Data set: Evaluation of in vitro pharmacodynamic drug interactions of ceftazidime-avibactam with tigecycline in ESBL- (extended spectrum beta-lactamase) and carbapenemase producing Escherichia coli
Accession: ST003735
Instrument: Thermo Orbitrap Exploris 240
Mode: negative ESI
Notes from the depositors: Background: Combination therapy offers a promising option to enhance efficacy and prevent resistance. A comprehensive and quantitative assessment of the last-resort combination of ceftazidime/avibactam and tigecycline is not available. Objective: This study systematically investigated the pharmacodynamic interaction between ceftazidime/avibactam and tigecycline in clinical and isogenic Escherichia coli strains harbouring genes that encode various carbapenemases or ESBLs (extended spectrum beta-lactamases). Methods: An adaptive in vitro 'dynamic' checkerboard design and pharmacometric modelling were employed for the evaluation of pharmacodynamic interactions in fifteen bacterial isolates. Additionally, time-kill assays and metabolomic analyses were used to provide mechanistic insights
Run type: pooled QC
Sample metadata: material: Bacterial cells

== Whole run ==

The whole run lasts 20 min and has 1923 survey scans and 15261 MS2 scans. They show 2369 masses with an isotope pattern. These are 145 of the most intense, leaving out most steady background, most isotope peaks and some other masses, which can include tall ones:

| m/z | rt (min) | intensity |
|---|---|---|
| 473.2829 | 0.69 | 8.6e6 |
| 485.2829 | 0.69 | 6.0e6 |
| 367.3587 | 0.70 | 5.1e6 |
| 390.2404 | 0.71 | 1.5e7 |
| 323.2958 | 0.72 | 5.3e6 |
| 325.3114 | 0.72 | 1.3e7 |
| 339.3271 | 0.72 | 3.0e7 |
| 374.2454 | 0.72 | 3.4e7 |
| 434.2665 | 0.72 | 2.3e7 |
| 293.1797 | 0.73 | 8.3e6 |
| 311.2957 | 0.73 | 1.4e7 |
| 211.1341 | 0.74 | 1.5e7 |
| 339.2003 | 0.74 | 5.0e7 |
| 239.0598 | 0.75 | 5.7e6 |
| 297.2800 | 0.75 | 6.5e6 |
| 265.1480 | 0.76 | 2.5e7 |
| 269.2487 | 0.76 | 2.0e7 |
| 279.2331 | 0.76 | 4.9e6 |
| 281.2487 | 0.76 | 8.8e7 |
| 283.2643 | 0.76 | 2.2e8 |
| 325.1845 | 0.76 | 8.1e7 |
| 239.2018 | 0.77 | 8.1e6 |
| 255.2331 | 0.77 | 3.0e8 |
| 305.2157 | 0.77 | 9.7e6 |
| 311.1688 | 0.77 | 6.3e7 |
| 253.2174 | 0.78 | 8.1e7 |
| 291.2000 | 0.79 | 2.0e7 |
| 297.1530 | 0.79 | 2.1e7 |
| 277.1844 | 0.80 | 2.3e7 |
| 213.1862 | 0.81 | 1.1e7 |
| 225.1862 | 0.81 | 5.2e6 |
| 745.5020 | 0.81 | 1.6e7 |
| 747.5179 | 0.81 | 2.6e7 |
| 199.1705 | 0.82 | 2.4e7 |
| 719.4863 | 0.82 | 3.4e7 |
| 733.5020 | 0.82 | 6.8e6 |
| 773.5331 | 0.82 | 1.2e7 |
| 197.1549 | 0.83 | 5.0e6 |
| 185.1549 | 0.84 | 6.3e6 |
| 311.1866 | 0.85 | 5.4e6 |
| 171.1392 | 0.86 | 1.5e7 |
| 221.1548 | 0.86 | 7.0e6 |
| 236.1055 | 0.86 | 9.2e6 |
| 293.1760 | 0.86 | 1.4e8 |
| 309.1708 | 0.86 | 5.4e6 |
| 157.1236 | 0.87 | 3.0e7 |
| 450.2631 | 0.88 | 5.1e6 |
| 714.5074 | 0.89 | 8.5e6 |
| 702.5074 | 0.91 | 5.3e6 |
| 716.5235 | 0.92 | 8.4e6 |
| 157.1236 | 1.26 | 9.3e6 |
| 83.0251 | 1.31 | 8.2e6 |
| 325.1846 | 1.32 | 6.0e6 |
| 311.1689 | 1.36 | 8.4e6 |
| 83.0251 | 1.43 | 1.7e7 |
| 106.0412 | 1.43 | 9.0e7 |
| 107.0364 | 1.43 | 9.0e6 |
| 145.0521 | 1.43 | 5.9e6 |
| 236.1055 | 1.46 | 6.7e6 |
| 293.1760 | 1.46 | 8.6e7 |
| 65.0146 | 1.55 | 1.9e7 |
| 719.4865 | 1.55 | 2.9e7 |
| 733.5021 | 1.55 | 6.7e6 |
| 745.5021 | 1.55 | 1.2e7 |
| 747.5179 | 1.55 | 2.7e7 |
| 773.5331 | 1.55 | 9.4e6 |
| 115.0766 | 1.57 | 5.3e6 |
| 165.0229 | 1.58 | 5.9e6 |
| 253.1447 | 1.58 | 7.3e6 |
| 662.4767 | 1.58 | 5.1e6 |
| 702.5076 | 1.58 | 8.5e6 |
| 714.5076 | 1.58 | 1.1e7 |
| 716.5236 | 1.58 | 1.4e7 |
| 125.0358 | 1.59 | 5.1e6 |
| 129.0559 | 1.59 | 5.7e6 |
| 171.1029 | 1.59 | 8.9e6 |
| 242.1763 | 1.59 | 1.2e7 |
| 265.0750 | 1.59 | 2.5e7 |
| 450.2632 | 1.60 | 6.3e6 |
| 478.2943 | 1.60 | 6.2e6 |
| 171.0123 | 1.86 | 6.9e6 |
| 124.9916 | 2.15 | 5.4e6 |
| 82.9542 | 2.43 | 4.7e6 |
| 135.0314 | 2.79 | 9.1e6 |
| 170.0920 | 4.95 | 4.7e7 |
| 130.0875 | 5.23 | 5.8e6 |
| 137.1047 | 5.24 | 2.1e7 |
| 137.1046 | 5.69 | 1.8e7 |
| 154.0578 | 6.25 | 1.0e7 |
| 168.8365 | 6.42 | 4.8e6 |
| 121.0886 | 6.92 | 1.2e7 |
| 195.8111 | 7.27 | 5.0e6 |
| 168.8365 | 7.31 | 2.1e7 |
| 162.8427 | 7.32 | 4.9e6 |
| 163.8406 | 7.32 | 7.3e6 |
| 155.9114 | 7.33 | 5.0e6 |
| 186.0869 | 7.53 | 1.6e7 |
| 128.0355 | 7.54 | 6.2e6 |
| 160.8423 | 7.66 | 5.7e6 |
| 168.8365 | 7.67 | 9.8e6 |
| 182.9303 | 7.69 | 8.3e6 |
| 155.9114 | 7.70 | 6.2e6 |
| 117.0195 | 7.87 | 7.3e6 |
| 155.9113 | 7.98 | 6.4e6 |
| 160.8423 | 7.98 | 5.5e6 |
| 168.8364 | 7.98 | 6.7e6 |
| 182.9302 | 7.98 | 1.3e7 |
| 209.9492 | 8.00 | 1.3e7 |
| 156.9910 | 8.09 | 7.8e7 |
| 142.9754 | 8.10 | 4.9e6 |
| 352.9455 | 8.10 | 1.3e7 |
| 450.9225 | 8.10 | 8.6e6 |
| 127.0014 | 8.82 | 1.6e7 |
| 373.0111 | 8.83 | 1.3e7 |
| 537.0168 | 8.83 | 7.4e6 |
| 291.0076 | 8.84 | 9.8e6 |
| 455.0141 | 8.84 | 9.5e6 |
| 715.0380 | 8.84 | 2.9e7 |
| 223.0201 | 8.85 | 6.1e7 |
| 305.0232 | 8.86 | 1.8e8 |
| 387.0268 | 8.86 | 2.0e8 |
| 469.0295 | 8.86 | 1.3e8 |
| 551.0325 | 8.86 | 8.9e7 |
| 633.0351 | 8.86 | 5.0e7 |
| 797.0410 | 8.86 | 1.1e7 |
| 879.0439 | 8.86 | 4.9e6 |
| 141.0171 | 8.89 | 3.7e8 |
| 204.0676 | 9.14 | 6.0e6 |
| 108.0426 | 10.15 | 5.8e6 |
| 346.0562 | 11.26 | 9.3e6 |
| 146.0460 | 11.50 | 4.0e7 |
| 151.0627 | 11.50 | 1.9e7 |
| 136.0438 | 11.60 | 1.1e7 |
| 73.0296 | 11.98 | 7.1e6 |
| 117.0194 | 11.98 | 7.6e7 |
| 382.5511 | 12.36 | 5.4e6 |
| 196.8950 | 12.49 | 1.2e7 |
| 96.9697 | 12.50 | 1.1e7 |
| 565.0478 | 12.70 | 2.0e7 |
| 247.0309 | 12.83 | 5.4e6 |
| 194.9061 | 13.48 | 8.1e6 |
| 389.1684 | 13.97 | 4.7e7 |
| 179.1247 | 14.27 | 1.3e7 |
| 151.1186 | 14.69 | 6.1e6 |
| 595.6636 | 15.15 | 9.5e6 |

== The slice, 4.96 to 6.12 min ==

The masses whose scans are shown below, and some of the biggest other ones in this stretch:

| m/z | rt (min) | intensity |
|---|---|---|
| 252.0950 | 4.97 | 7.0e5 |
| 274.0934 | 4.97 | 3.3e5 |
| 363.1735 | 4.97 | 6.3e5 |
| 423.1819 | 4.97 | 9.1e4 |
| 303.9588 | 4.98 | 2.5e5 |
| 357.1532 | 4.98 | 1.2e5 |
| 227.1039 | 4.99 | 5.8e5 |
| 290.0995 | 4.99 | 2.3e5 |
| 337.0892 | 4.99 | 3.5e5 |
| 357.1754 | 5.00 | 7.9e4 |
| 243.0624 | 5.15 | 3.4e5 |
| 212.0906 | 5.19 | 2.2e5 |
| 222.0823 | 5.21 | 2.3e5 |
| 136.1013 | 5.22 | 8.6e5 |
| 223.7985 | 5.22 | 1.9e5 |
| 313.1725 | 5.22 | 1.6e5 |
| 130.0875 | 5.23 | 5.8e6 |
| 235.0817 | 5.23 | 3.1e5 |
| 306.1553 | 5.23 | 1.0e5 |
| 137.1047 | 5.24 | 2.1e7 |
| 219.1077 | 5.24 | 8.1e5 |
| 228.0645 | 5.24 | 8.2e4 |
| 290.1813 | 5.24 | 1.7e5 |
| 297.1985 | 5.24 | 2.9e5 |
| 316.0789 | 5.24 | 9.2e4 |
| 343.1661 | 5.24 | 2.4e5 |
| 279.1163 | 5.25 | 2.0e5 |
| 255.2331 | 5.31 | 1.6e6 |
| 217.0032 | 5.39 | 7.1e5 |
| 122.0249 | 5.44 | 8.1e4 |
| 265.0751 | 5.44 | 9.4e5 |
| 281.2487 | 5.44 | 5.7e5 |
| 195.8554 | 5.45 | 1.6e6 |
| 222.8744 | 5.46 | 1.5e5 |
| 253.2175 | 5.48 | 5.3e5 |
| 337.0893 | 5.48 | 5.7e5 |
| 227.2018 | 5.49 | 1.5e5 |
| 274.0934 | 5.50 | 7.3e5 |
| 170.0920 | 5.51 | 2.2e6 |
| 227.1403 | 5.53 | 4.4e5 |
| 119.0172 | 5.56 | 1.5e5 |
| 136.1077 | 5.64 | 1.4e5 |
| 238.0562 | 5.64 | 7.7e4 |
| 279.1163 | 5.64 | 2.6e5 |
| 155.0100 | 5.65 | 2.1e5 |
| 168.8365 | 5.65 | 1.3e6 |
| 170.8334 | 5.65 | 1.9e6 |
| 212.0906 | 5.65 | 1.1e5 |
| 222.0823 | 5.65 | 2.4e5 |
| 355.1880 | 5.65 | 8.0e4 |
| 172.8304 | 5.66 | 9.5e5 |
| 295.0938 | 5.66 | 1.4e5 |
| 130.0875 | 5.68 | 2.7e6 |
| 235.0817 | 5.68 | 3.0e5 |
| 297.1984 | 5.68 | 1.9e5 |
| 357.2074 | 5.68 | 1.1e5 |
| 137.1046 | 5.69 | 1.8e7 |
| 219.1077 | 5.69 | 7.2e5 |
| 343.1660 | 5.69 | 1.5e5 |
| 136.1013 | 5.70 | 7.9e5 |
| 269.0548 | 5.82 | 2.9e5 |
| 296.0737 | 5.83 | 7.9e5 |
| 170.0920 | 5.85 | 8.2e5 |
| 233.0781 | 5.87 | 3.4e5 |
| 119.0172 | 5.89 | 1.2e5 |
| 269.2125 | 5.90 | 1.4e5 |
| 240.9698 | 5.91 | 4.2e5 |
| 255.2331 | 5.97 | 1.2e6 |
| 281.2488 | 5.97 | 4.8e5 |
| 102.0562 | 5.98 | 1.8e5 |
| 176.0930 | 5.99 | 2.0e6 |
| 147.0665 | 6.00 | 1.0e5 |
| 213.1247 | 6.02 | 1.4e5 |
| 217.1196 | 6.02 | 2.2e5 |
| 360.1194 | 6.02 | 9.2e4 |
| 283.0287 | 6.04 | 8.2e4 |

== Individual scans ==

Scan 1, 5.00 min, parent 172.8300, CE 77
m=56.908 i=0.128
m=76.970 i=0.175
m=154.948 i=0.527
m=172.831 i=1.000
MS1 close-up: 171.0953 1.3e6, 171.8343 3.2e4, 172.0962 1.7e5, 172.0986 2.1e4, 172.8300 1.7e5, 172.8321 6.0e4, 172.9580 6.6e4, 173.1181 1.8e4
Likely inorganic or metal-containing ion. A better scan would help confirm this. Confidence 0.78.

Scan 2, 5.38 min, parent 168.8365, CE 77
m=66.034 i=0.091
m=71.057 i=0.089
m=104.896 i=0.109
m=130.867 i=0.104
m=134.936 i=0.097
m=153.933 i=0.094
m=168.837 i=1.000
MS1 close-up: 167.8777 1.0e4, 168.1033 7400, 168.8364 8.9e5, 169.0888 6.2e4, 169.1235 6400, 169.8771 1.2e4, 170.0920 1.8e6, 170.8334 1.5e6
Likely inorganic or metal-containing ion. Confidence 0.65.

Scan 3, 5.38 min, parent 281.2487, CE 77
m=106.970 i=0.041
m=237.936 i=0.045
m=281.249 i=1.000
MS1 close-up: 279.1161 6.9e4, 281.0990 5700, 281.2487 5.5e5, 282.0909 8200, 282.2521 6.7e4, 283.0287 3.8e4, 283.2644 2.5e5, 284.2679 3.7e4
Ion formula C18H33O2-; adduct and structure open. A better scan would help confirm this.

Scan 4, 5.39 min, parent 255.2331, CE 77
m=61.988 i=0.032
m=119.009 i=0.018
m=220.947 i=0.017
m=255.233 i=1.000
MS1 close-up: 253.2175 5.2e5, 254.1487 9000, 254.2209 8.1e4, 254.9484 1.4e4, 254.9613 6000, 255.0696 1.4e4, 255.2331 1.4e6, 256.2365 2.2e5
Ion formula probably C16H31O2-.

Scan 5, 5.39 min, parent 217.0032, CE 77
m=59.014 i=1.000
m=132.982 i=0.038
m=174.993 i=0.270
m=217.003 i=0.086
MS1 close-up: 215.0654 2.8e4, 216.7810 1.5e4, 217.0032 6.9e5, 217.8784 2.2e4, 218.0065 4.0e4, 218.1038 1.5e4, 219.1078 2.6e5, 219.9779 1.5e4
Mass differences fit C2H2O to 174.993. Candidate ion formulas, none certain: C4H11O6P2-, score 0.22. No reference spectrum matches.

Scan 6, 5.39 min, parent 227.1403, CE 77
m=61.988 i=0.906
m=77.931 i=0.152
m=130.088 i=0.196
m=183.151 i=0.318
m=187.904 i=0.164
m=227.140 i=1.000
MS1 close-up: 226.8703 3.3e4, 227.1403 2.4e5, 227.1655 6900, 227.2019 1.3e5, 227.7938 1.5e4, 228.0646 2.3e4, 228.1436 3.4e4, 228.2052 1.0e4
Ion formula probably C11H19N2O3-. Confidence 0.80.
Fragment ions:
- m/z 130.088 C6H12NO2- (C5H7NO lost)
- m/z 183.151 C10H19N2O- (CO2 lost)
- m/z 227.140 precursor

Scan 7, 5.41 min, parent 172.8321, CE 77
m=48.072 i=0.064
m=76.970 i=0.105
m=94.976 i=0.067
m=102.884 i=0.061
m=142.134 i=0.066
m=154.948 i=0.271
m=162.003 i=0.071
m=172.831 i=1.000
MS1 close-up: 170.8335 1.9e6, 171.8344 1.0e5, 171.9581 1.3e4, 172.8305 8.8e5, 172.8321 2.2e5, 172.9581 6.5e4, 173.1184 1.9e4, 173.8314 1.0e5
Likely inorganic or metal-containing ion. Confidence 0.65.

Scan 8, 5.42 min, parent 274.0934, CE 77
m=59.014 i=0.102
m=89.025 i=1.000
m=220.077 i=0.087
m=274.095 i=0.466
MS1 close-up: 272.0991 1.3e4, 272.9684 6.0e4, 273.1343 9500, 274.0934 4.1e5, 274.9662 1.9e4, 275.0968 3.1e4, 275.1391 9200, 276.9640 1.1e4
Likely formula C11H17NO7 ([M-H]-, ion C11H16NO7-). Confidence 0.73.
Fragment ions:
- m/z 59.014 C2H3O2-
- m/z 89.025 C3H5O3-
- m/z 274.095 precursor
Candidates for C11H17NO7 [M-H]-, with the chance of each:
- CC(O)=NC1C2OCC(O2)C(O)C1OC(C)C(=O)O (48%)
- CC(=O)NC1C2COC(O2)C(O)C1OC(C)C(=O)O (5%)
- CC1=CC(OC2OC(CO)C(O)C(O)C2O)NC1=O (4%)
- not listed (43%)

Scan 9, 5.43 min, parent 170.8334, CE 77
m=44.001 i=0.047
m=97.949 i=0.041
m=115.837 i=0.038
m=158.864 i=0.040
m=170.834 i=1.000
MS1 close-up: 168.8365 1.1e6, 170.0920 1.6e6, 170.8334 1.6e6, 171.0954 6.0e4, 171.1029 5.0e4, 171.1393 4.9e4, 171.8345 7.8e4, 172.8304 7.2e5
Likely inorganic or metal-containing ion. Confidence 0.65.

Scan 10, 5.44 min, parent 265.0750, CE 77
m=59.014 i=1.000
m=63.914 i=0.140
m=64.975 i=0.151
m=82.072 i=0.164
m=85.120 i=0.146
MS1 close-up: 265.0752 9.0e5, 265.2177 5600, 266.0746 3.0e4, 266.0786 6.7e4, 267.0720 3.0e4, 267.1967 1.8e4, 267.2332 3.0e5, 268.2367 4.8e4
Ion formula probably C10H17O6S-. Confidence 0.51.
Fragment ions:
- m/z 59.014 C2H3O2-

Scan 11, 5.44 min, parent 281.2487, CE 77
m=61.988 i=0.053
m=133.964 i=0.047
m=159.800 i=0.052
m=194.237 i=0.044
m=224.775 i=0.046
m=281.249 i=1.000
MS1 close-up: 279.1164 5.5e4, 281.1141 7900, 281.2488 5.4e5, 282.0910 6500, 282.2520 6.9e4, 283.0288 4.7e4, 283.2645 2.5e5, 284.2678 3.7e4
Ion formula probably C18H33O2-.

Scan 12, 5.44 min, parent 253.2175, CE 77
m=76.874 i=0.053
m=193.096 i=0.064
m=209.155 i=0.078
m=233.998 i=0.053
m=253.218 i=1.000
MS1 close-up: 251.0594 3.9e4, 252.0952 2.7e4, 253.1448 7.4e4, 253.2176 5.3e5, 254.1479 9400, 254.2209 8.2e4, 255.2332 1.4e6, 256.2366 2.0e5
Likely formula C16H30O2 ([M-H]-, ion C16H29O2-).

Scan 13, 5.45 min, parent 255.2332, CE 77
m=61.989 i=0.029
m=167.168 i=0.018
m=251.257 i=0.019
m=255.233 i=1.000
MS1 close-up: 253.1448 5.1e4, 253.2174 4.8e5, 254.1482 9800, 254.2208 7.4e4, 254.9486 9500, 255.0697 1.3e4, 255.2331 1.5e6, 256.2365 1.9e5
Ion formula C16H31O2-; adduct and structure open.

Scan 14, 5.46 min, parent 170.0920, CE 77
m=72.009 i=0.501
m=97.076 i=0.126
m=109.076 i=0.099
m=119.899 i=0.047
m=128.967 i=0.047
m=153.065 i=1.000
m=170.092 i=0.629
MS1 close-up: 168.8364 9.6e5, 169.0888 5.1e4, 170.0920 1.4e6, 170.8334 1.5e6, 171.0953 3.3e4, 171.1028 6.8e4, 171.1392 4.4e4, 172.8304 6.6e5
Mass differences fit NH3 to 153.065. No confident formula. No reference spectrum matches.

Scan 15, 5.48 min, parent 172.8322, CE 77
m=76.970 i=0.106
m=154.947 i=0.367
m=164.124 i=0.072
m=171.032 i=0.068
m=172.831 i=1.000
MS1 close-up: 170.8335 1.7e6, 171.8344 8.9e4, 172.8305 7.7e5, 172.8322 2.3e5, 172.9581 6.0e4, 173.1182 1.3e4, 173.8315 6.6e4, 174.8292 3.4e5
Likely inorganic or metal-containing ion. Confidence 0.65.

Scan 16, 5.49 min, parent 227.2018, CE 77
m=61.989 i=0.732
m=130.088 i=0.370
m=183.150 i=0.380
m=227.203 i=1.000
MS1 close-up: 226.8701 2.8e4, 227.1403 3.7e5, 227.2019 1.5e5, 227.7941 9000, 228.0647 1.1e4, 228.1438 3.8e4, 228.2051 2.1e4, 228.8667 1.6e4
Ion formula C14H27O2-; adduct and structure open. The spectrum may be mixed.

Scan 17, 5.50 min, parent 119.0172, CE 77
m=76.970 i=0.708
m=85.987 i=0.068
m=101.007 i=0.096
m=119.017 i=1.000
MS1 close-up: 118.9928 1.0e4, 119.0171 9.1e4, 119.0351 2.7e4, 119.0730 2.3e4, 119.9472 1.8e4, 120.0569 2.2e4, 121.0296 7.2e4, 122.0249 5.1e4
Likely formula C4H8O2S ([M-H]-, ion C4H7O2S-). Confidence 0.78.
Fragment ions:
- m/z 76.970 CHO2S- (C3H6 lost)
- m/z 101.007 C4H5OS- (H2O lost)
- m/z 119.017 precursor
Candidates for C4H8O2S [M-H]-, with the chance of each:
- 4-sulfanylbutanoic acid, O=C(O)CCCS (28%)
- not listed (72%)

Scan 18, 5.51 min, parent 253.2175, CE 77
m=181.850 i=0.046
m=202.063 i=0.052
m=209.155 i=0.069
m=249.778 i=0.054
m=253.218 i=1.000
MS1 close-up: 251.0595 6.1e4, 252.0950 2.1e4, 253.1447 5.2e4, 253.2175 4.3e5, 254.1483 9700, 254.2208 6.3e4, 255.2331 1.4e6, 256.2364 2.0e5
Likely formula C16H30O2 ([M-H]-, ion C16H29O2-).

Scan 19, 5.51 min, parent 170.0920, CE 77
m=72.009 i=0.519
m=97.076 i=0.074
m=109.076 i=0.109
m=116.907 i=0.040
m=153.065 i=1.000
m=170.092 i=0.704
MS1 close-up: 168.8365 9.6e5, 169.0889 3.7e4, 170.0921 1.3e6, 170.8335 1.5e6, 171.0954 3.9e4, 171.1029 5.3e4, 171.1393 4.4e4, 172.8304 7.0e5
Mass differences fit NH3 to 153.065. No confident formula. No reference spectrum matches.

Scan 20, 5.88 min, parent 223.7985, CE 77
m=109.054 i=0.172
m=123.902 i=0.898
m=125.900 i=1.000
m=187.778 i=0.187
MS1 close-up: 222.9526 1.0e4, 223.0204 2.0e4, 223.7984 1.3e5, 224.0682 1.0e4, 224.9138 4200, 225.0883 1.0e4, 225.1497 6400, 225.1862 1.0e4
Likely inorganic or metal-containing ion. Confidence 0.65.

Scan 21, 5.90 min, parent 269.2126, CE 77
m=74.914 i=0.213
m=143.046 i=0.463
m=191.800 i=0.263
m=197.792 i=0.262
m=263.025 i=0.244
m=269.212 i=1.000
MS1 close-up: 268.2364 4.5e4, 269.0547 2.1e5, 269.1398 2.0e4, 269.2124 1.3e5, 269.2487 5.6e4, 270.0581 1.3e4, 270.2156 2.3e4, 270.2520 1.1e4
Ion formula probably C16H29O3-. The spectrum may be mixed.

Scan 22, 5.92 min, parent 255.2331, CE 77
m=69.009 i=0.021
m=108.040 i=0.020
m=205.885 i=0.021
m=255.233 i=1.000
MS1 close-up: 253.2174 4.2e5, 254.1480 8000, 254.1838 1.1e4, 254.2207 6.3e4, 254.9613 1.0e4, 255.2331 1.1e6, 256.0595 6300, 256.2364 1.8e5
Ion formula C16H31O2-; adduct and structure open.

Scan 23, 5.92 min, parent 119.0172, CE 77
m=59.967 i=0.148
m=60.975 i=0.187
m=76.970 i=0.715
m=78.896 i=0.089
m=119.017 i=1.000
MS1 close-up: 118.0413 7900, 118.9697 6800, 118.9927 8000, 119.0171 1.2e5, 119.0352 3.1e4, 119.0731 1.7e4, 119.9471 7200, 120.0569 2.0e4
Ion formula probably C4H7O2S-. Confidence 0.51. Class: Sulfonyls.
Fragment ions:
- m/z 60.975 CHOS- (C3H6O lost)
- m/z 76.970 CHO2S- (C3H6 lost)
- m/z 119.017 precursor

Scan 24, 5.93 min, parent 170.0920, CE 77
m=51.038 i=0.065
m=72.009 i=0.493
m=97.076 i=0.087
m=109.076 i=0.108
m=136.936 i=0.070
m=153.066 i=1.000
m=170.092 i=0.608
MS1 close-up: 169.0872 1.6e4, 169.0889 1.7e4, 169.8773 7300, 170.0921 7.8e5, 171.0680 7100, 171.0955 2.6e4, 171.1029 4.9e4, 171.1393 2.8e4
Mass differences fit NH3 to 153.066. No confident formula. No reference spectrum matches.

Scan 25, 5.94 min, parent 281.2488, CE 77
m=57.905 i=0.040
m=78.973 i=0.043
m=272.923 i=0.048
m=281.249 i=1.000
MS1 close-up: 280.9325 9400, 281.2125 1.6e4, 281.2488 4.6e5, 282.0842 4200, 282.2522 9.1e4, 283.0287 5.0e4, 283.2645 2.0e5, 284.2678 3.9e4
Ion formula C18H33O2-; adduct and structure open.

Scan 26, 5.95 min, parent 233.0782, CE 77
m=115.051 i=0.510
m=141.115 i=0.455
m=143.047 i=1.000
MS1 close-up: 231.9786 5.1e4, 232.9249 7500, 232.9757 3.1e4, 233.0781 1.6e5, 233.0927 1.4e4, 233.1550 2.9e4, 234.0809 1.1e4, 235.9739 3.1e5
Ion formula probably C8H13N2O6-. Confidence 0.89.
Fragment ions:
- m/z 115.051 C4H7N2O2-
- m/z 143.047 C5H7N2O3- (C3H6O3 lost)

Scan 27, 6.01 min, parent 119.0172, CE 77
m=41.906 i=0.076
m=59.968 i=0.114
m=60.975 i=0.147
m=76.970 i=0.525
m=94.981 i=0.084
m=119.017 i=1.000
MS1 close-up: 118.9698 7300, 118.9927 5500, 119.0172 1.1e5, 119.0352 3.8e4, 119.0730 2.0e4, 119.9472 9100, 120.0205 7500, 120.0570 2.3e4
Ion formula probably C4H7O2S-. Confidence 0.51. Class: Sulfonyls.
Fragment ions:
- m/z 60.975 CHOS- (C3H6O lost)
- m/z 76.970 CHO2S- (C3H6 lost)
- m/z 119.017 precursor

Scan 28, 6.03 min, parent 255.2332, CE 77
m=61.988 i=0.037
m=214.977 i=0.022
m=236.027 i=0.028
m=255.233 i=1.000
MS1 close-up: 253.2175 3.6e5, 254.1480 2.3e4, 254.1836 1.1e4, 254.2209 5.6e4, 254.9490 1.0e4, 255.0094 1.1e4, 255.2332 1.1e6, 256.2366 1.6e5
Ion formula C16H31O2-; adduct and structure open.

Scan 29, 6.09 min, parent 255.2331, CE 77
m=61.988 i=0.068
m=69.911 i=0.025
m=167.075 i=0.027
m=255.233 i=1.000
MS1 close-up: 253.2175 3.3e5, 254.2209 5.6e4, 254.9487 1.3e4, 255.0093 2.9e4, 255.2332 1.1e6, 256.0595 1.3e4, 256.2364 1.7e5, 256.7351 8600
Ion formula C16H31O2-; adduct and structure open.

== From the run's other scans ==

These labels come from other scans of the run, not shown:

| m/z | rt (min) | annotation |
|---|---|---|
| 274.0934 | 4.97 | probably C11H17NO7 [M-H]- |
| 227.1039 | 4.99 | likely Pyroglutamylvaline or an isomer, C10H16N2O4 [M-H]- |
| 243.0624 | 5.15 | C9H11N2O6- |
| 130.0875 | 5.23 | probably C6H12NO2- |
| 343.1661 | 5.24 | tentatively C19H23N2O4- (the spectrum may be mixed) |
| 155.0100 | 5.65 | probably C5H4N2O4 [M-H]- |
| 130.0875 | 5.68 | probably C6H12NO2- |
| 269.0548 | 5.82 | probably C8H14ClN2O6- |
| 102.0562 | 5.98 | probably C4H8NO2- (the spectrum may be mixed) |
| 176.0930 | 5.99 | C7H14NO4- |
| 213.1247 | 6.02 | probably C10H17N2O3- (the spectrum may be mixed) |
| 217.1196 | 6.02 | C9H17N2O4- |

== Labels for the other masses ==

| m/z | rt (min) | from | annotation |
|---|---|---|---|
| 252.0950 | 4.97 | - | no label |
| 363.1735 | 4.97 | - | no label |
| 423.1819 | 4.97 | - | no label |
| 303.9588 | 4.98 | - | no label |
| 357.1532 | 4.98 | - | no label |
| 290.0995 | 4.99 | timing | probably [M+NO3]- of the molecule that gives 227.1039 (likely Pyroglutamylvaline or an isomer) |
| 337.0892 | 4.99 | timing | probably [M+NO3]- of the molecule that gives 274.0934 (C11H17NO7) |
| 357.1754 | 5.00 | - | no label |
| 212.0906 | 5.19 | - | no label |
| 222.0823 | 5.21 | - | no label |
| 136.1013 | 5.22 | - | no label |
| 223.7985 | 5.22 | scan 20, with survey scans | probably an isotope peak of 221.8007 |
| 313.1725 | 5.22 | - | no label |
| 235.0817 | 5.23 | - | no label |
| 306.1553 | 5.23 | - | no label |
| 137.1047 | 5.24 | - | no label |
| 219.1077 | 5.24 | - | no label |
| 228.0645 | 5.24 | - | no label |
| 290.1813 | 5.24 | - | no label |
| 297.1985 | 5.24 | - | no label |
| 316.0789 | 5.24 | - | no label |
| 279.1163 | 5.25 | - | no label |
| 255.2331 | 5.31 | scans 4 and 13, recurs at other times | tentatively C16H31O2- (perhaps background, or a peak's tail) |
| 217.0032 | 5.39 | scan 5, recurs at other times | no label (perhaps background, or a peak's tail) |
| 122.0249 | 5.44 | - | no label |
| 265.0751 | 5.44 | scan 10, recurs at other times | tentatively C10H17O6S- (perhaps background, or a peak's tail) |
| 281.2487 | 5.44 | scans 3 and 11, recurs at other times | probably C18H33O2- (perhaps background, or a peak's tail) |
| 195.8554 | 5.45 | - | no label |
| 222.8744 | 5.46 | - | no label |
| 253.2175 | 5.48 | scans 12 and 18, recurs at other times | probably C16H30O2 [M-H]- (perhaps background, or a peak's tail) |
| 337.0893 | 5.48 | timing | probably [M+NO3]- of the molecule that gives 274.0934 (C11H17NO7) |
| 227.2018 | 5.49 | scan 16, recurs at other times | probably C14H27O2- (the spectrum may be mixed) (perhaps background, or a peak's tail) |
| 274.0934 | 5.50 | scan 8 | probably C11H17NO7 [M-H]- |
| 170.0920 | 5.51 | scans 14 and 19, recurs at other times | no label (perhaps background, or a peak's tail) |
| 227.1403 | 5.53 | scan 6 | tentatively C11H19N2O3- |
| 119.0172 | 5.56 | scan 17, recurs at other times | probably C4H8O2S [M-H]- (perhaps background, or a peak's tail) |
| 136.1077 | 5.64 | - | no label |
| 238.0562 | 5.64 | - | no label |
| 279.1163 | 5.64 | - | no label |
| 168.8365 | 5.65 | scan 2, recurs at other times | probably an inorganic or metal-containing ion (perhaps background, or a peak's tail) |
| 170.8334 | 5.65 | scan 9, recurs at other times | probably an inorganic or metal-containing ion (perhaps background, or a peak's tail) |
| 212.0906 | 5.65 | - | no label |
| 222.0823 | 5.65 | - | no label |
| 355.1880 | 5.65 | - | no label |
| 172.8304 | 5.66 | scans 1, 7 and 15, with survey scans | probably an isotope peak of 170.8334 |
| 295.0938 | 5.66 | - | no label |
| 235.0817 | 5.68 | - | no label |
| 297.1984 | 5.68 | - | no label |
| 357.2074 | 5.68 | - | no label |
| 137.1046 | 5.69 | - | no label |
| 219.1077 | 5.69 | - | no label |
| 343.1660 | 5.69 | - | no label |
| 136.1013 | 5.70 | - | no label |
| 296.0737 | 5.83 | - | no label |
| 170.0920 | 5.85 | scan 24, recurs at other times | no label (perhaps background, or a peak's tail) |
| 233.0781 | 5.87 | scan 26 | tentatively C8H13N2O6- |
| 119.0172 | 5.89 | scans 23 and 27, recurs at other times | tentatively C4H7O2S- (perhaps background, or a peak's tail) |
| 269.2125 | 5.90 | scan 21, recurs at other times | tentatively C16H29O3- (the spectrum may be mixed) (perhaps background, or a peak's tail) |
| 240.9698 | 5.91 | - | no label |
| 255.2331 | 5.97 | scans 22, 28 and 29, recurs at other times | probably C16H31O2- (perhaps background, or a peak's tail) |
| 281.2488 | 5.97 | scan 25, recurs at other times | probably C18H33O2- (perhaps background, or a peak's tail) |
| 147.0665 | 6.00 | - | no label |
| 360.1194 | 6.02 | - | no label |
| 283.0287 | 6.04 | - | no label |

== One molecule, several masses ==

- At 4.97 min, 2 masses probably come from one molecule, C11H17NO7: 274.0934 [M-H]- and 337.0892 [M+NO3]-.
- At 4.99 min, 2 masses probably come from one molecule, likely Pyroglutamylvaline or an isomer (C10H16N2O4): 227.1039 [M-H]- and 290.0995 [M+NO3]-.
- At 5.50 min, 2 masses probably come from one molecule, C11H17NO7: 274.0934 [M-H]- and 337.0893 [M+NO3]-.